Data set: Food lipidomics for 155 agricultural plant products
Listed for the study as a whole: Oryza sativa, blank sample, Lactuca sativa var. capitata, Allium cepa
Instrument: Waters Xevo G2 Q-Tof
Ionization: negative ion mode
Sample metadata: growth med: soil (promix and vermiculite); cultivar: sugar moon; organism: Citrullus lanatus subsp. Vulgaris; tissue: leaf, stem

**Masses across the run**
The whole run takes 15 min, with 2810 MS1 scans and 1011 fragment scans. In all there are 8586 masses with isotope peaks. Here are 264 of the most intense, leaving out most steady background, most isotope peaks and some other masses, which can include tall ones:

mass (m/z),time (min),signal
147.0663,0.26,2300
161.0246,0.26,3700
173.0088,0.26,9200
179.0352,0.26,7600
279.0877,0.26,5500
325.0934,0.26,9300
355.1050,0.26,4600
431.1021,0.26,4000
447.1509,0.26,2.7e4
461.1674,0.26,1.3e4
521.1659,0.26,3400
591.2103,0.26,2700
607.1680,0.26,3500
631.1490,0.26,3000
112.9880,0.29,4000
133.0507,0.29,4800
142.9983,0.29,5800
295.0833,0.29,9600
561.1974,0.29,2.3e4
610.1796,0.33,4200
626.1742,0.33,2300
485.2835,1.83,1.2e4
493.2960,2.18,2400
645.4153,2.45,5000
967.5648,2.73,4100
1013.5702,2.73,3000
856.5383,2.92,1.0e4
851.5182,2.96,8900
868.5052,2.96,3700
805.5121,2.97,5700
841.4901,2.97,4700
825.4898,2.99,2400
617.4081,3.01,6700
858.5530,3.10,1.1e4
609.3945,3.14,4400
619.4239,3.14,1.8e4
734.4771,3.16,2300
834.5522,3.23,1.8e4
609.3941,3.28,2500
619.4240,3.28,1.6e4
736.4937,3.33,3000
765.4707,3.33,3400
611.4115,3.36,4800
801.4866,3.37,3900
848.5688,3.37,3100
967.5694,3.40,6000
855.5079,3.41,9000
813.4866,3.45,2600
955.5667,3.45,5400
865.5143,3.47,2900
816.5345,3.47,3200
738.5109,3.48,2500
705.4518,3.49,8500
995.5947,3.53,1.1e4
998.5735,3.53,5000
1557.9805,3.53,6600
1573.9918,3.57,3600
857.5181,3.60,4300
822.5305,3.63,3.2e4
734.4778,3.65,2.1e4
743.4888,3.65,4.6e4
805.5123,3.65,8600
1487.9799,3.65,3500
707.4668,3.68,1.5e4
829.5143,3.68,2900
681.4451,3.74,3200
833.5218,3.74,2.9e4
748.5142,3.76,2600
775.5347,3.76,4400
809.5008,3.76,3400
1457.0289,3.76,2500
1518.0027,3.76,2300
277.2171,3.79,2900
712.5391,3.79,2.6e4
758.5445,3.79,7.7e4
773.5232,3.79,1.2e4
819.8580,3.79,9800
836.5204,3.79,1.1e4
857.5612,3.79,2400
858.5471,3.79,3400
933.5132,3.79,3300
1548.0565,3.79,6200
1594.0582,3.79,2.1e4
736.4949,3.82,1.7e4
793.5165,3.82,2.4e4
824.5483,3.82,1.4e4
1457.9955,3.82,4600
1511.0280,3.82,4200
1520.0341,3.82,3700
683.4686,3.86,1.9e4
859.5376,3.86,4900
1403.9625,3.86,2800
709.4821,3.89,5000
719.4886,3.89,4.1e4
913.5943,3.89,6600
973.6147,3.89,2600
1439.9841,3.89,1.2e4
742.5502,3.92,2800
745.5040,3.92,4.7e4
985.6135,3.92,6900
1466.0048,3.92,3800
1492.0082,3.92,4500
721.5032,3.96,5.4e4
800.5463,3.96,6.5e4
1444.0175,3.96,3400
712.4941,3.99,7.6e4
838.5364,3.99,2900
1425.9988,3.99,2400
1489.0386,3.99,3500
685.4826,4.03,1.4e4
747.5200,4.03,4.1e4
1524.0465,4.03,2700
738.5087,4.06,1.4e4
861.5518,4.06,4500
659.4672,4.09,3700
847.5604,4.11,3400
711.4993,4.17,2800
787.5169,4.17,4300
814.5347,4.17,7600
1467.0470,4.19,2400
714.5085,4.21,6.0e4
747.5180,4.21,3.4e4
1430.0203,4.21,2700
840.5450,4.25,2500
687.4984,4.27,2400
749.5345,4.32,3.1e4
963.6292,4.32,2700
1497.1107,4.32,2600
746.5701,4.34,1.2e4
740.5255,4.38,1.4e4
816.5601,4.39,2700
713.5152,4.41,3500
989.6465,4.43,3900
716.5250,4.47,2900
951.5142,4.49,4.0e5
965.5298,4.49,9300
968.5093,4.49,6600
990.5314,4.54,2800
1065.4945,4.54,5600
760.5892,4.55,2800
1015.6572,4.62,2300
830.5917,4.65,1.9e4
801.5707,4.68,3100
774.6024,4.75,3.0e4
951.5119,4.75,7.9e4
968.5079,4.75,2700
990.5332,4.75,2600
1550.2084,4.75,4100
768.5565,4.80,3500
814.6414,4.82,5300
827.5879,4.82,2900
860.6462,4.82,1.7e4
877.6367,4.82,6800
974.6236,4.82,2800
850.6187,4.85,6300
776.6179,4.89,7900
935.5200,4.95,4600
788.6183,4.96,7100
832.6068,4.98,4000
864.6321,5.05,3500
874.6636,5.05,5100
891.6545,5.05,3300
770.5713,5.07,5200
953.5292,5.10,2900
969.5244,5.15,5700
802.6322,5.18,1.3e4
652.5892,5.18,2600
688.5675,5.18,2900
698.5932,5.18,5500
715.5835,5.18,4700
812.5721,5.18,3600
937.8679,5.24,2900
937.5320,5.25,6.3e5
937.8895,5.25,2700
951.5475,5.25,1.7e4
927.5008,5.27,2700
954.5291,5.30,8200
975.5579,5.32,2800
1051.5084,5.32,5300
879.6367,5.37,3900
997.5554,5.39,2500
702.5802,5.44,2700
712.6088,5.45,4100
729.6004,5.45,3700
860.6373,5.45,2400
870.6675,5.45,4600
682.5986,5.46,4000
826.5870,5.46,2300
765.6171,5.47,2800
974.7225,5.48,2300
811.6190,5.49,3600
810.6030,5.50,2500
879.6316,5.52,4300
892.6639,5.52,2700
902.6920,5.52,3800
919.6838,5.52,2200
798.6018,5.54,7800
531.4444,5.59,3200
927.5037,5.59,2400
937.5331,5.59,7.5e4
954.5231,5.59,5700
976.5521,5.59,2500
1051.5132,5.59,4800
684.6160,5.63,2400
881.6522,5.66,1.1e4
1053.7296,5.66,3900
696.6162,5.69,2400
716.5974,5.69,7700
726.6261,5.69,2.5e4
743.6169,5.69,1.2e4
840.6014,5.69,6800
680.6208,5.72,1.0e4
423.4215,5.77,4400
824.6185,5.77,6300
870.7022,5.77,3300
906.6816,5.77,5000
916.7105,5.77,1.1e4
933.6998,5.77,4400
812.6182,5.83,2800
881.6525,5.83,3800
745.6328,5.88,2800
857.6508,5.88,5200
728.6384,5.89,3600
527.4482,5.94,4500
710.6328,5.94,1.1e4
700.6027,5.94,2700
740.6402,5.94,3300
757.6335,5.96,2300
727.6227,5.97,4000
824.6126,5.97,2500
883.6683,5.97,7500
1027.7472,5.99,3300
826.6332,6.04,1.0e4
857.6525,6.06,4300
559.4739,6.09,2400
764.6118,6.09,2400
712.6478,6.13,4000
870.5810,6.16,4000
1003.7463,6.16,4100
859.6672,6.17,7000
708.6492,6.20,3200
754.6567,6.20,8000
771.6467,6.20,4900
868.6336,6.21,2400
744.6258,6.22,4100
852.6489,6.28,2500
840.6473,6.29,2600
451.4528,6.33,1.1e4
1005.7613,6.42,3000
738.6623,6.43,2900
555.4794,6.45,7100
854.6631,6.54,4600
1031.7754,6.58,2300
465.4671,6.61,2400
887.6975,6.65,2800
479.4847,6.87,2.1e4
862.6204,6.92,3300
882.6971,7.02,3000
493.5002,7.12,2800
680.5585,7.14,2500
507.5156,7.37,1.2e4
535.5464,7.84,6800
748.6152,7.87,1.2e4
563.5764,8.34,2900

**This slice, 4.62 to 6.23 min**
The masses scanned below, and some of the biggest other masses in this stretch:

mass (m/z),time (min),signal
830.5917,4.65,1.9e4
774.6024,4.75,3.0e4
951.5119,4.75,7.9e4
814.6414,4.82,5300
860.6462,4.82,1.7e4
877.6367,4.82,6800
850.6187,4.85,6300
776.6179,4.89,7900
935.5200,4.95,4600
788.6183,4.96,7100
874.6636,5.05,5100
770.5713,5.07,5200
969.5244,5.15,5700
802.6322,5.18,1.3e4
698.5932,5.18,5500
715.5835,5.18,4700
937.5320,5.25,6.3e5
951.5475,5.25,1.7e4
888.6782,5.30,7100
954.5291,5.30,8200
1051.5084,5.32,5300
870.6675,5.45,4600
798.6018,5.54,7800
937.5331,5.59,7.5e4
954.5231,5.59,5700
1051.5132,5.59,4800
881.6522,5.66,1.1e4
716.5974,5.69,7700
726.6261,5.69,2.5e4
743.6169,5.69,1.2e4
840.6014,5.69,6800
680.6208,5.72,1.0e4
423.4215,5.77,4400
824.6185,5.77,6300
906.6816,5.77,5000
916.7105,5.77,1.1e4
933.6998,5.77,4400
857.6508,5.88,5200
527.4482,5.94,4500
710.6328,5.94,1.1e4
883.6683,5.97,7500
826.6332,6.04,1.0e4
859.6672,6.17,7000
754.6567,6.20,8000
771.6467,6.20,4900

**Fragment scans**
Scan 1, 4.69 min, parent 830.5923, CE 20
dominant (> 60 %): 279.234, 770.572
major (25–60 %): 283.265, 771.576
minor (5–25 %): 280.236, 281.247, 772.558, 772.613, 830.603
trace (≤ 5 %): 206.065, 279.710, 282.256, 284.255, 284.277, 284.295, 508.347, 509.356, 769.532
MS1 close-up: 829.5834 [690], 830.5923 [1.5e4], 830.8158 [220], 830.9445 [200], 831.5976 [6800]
PC 18:0_18:2, C44H84NO8P, [M+HCOO]-; phosphatidylcholine by its class-specific fragments. Chain lengths come from the fragments; sn-positions and double-bond positions are open.
Peak assignments: 279.234 = C18H31O2-; 281.247 = C18H33O2-; 284.295 = C18H38NO-; 770.572 = C43H81NO8P- (loss of C2H4O2); 771.576 = C43H82NO8P-•; 772.558 = C43H81O9P-•

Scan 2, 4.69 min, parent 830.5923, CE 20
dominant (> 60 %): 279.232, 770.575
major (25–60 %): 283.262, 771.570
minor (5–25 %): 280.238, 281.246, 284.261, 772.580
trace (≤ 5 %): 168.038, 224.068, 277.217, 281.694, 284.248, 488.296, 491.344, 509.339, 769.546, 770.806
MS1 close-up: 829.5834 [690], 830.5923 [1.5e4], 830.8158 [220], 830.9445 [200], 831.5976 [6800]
[M+HCOO]- of PC 18:0_18:2, C44H84NO8P (rule-based lipid annotation).
Peak assignments: 279.232 = C18H31O2-

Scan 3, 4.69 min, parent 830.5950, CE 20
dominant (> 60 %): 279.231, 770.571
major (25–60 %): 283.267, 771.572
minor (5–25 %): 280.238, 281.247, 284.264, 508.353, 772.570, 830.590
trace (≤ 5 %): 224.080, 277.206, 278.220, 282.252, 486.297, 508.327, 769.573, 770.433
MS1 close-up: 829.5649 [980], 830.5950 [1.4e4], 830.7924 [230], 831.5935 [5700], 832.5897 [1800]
Ion C45H85NO10P-, likely [M+HCOO]- of C44H84NO8P; structure open. Confidence 0.99. Likely class: Glycerophospholipids.
Peak assignments: 279.231 = C18H31O2-; 281.247 = C18H33O2-; 770.571 = C43H81NO8P- (loss of C2H4O2); 830.590 = C45H85NO10P- precursor

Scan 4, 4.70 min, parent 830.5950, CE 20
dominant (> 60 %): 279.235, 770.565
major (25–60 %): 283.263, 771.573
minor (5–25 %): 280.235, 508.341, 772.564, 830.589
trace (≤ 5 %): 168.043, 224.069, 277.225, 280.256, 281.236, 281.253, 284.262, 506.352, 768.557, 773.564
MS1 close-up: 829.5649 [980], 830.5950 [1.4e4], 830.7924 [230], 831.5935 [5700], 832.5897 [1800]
The fragments point to phosphatidylcholine: PC 18:0_18:2, C44H84NO8P, [M+HCOO]-.
Peak assignments: 224.069 = C7H15NO5P-; 283.263 = C18H35O2-; 508.341 = C25H51NO7P-; 771.573 = C43H82NO8P-•; 772.564 = C43H81O9P-•; 830.589 = C45H85NO10P- precursor

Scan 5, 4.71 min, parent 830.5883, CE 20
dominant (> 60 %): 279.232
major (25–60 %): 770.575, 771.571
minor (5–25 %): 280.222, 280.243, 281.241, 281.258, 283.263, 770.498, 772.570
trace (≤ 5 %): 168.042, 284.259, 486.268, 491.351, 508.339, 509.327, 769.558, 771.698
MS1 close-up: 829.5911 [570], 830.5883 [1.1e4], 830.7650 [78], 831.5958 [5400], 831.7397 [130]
Ion C45H85NO10P-, likely [M+HCOO]- of C44H84NO8P; structure open. Confidence 0.96.
Peak assignments: 279.232 = C18H31O2-; 283.263 = C18H35O2-; 284.259 = C17H34NO2-; 508.339 = C25H51NO7P-

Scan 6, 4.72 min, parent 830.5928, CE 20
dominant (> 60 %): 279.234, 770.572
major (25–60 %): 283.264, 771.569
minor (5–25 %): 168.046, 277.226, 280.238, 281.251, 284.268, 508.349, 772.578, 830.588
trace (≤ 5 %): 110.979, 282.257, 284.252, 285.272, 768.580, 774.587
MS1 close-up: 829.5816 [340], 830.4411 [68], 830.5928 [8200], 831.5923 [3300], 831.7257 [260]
Fragments are those of a phosphatidylcholine. Mass fits PC 18:0_18:2, C44H84NO8P, as [M+HCOO]-.
Peak assignments: 168.046 = C11H6NO-; 283.264 = C18H35O2-; 770.572 = C43H81NO8P- (loss of C2H4O2); 830.588 = C45H85NO10P- precursor

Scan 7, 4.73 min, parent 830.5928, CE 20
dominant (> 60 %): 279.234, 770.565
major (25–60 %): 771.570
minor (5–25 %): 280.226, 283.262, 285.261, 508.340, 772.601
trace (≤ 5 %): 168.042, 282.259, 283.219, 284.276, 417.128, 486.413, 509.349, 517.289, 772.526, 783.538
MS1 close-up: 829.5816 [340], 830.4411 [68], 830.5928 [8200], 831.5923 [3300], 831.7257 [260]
Level 3: PC 18:0_18:2 | C44H84NO8P | [M+HCOO]-.
Peak assignments: 168.042 = C4H11NO4P-; 279.234 = C18H31O2-; 283.262 = C18H35O2-; 508.340 = C25H51NO7P-; 509.349 = C29H49O7-; 770.565 = C43H81NO8P- (loss of C2H4O2)

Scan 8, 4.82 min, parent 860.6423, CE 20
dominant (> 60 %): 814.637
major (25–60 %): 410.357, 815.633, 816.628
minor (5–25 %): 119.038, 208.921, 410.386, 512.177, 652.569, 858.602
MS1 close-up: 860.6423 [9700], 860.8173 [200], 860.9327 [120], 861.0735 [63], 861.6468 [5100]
The ion is C47H90NO12-. Confidence 1.00. Likely class: Sphingolipids.
Peak assignments: 410.357 = C29H46O-•; 814.637 = C46H88NO10- (loss of CH2O2)

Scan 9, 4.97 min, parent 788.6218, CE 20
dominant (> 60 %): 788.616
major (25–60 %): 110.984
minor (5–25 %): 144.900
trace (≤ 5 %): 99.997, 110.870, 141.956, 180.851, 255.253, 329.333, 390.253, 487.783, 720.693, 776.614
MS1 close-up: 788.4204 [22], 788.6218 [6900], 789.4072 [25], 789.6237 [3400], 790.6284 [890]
Ion formula probably C44H87NO8P-. This scan alone may not settle the call. Confidence 0.89.
Peak assignments: 110.984 = CH4O4P-; 788.616 = C44H87NO8P- precursor

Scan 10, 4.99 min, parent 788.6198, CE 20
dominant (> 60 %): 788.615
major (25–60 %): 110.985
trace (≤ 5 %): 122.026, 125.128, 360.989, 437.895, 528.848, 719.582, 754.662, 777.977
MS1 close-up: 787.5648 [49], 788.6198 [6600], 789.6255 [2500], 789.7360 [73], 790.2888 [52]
The ion is C44H87NO8P-. Confidence 0.91. Likely class: Glycerophospholipids.
Peak assignments: 110.985 = CH4O4P-; 788.615 = C44H87NO8P- precursor

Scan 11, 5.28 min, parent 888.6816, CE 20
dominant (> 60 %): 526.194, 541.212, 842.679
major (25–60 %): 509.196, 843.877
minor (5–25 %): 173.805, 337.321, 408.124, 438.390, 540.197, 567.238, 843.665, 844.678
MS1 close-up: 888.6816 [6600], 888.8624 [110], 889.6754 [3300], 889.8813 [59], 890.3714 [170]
Ion formula probably C49H94NO12-. Much of the strong signal is not assigned to this ion.

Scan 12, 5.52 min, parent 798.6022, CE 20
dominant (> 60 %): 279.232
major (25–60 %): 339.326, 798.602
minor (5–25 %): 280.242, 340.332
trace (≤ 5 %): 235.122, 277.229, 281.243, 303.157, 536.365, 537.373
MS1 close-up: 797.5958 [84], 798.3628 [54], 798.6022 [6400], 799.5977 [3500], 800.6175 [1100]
[M-H]- of PE 18:2_22:0, C45H86NO8P (rule-based lipid annotation).
Peak assignments: 279.232 = C18H31O2-; 339.326 = C22H43O2-; 798.602 = C45H85NO8P- precursor

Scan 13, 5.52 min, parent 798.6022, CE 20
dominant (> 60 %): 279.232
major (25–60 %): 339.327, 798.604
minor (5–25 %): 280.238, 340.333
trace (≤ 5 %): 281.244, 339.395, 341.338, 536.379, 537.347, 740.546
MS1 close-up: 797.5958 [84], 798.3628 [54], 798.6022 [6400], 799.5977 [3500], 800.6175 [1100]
Ion C45H85NO8P-, likely [M-H]- of C45H86NO8P; structure open. Confidence 1.00. Likely class: Glycerophospholipids.
Peak assignments: 279.232 = C18H31O2-; 339.327 = C22H43O2-; 798.604 = C45H85NO8P- precursor

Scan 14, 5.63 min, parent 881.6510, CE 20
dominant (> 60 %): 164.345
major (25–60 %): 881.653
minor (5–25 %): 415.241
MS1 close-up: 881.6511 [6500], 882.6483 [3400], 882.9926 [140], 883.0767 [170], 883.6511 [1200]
Ion formula probably C54H89O9-. This scan alone may not settle the call. Much of the strong signal is not assigned to this ion.

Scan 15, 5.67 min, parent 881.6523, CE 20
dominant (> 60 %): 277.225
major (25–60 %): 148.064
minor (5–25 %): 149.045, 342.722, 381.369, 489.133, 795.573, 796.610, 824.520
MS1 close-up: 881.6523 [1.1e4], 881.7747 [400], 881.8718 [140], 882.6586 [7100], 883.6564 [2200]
Ion formula probably C54H89O9-. This scan alone may not settle the call. Much of the strong signal is not assigned to this ion.

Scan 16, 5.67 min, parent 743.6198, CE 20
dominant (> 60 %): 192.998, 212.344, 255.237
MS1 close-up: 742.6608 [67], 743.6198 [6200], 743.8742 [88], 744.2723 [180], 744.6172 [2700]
Ion formula probably C47H83O6-. This scan alone may not settle the call. Much of the strong signal is not assigned to this ion.

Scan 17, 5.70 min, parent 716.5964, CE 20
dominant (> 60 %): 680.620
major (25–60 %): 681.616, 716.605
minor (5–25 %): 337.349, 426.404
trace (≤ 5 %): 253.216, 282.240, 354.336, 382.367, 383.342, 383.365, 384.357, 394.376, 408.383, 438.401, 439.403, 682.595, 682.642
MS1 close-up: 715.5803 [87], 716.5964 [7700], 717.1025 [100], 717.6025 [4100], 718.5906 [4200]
Tentatively the lipid Cer 42:1;O4 (C42H83NO5, [M+Cl]-). Another ion of the same compound would help confirm this. Confidence 0.66.
Peak assignments: 680.620 = C42H82NO5- (loss of HCl)

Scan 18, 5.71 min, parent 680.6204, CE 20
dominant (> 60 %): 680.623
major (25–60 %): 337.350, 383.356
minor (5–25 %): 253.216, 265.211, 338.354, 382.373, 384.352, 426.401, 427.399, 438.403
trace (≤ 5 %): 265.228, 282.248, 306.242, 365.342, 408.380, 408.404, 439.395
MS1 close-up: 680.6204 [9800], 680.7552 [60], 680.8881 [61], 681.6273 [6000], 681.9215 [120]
Appears at about the same time as scan 17, and together they fit one molecule, C42H83NO5, as [M+Cl]- there and [M-H]- here. So this ion is probably C42H82NO5-.

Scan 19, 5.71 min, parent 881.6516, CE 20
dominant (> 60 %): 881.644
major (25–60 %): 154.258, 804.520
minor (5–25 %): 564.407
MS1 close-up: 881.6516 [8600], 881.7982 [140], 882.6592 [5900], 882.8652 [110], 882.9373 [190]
Ion formula probably C54H89O9-. This scan alone may not settle the call.

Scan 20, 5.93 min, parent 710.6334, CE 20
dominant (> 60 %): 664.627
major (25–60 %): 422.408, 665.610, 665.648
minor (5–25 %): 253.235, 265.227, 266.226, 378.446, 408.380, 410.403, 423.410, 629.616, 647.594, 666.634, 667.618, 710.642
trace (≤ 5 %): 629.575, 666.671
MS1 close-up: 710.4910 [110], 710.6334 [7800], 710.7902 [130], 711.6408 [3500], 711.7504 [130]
The ion is C43H84NO6-. This scan alone may not settle the call.

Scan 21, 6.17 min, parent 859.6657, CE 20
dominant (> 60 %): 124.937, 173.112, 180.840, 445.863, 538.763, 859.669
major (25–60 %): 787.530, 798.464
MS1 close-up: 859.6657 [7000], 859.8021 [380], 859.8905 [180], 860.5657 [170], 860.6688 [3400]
Ion formula probably C52H91O9-. This scan alone may not settle the call. Much of the strong signal is not assigned to this ion.

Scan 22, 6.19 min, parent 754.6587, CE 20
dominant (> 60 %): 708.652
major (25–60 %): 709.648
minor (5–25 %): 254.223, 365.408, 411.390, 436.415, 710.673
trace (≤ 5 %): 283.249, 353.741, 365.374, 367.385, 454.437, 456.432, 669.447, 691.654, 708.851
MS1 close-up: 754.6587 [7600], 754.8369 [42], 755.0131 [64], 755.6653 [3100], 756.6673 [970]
The ion is C45H88NO7-. This scan alone may not settle the call. Confidence 0.98.
Peak assignments: 436.415 = C28H54NO2-; 708.652 = C44H86NO5- (loss of CH2O2)

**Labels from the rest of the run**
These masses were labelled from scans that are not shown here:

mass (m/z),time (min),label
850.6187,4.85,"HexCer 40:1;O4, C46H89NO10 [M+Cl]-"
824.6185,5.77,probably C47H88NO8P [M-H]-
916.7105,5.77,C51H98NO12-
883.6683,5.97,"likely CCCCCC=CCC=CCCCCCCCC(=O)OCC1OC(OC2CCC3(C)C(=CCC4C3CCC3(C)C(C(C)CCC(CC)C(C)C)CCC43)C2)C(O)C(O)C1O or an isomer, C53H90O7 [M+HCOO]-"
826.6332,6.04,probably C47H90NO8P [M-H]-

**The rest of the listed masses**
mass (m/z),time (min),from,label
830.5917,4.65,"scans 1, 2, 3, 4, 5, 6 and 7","PC 18:0_18:2, C44H84NO8P [M+HCOO]-"
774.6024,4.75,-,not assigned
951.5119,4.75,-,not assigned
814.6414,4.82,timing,probably [M-H]- of the molecule that gives 860.6462 (C46H89NO10)
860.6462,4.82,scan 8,"C47H90NO12-, which with 814.6414 and 877.6367 fits [M+HCOO]- of C46H89NO10"
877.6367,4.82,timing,probably [M+NO3]- of the molecule that gives 860.6462 (C46H89NO10)
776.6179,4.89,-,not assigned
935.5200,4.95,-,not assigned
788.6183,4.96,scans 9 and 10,tentatively C44H87NO8P-
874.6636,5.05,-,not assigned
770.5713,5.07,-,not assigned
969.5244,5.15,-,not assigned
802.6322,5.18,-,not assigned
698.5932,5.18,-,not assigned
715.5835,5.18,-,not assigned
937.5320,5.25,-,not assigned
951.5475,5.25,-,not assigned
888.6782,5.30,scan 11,tentatively C49H94NO12- (the spectrum may be mixed)
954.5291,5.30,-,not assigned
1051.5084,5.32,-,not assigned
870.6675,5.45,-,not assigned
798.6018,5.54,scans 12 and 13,"PE 18:2_22:0, C45H86NO8P [M-H]-"
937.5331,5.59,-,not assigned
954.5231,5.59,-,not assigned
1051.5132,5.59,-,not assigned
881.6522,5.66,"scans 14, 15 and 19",tentatively C54H89O9- (the spectrum may be mixed)
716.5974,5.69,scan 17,"tentatively Cer 42:1;O4, C42H83NO5 [M+Cl]-"
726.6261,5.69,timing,probably [M+HCOO]- of the molecule that gives 716.5974 (tentatively Cer 42:1;O4)
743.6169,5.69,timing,probably [M+NO3]- of the molecule that gives 716.5974 (tentatively Cer 42:1;O4)
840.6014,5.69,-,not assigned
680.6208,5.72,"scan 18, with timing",probably [M-H]- of the molecule that gives 716.5974 (tentatively Cer 42:1;O4)
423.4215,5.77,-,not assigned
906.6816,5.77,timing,probably [M+Cl]- of the molecule that gives 916.7105 (C50H97NO10)
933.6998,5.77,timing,probably [M+NO3]- of the molecule that gives 916.7105 (C50H97NO10)
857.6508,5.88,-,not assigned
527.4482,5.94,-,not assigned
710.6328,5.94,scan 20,probably C43H84NO6-
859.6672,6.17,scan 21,tentatively C52H91O9- (the spectrum may be mixed)
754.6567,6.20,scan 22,probably C45H88NO7-
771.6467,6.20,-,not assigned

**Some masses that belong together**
- At 4.82 min, 3 masses probably come from one molecule, C46H89NO10: 860.6462 [M+HCOO]-, 814.6414 [M-H]- and 877.6367 [M+NO3]-.
- At 5.69 min, 4 masses probably come from one molecule, tentatively Cer 42:1;O4 (C42H83NO5): 716.5974 [M+Cl]-, 680.6208 [M-H]-, 726.6261 [M+HCOO]- and 743.6169 [M+NO3]-.
- At 5.77 min, 3 masses probably come from one molecule, C50H97NO10: 916.7105 [M+HCOO]-, 906.6816 [M+Cl]- and 933.6998 [M+NO3]-.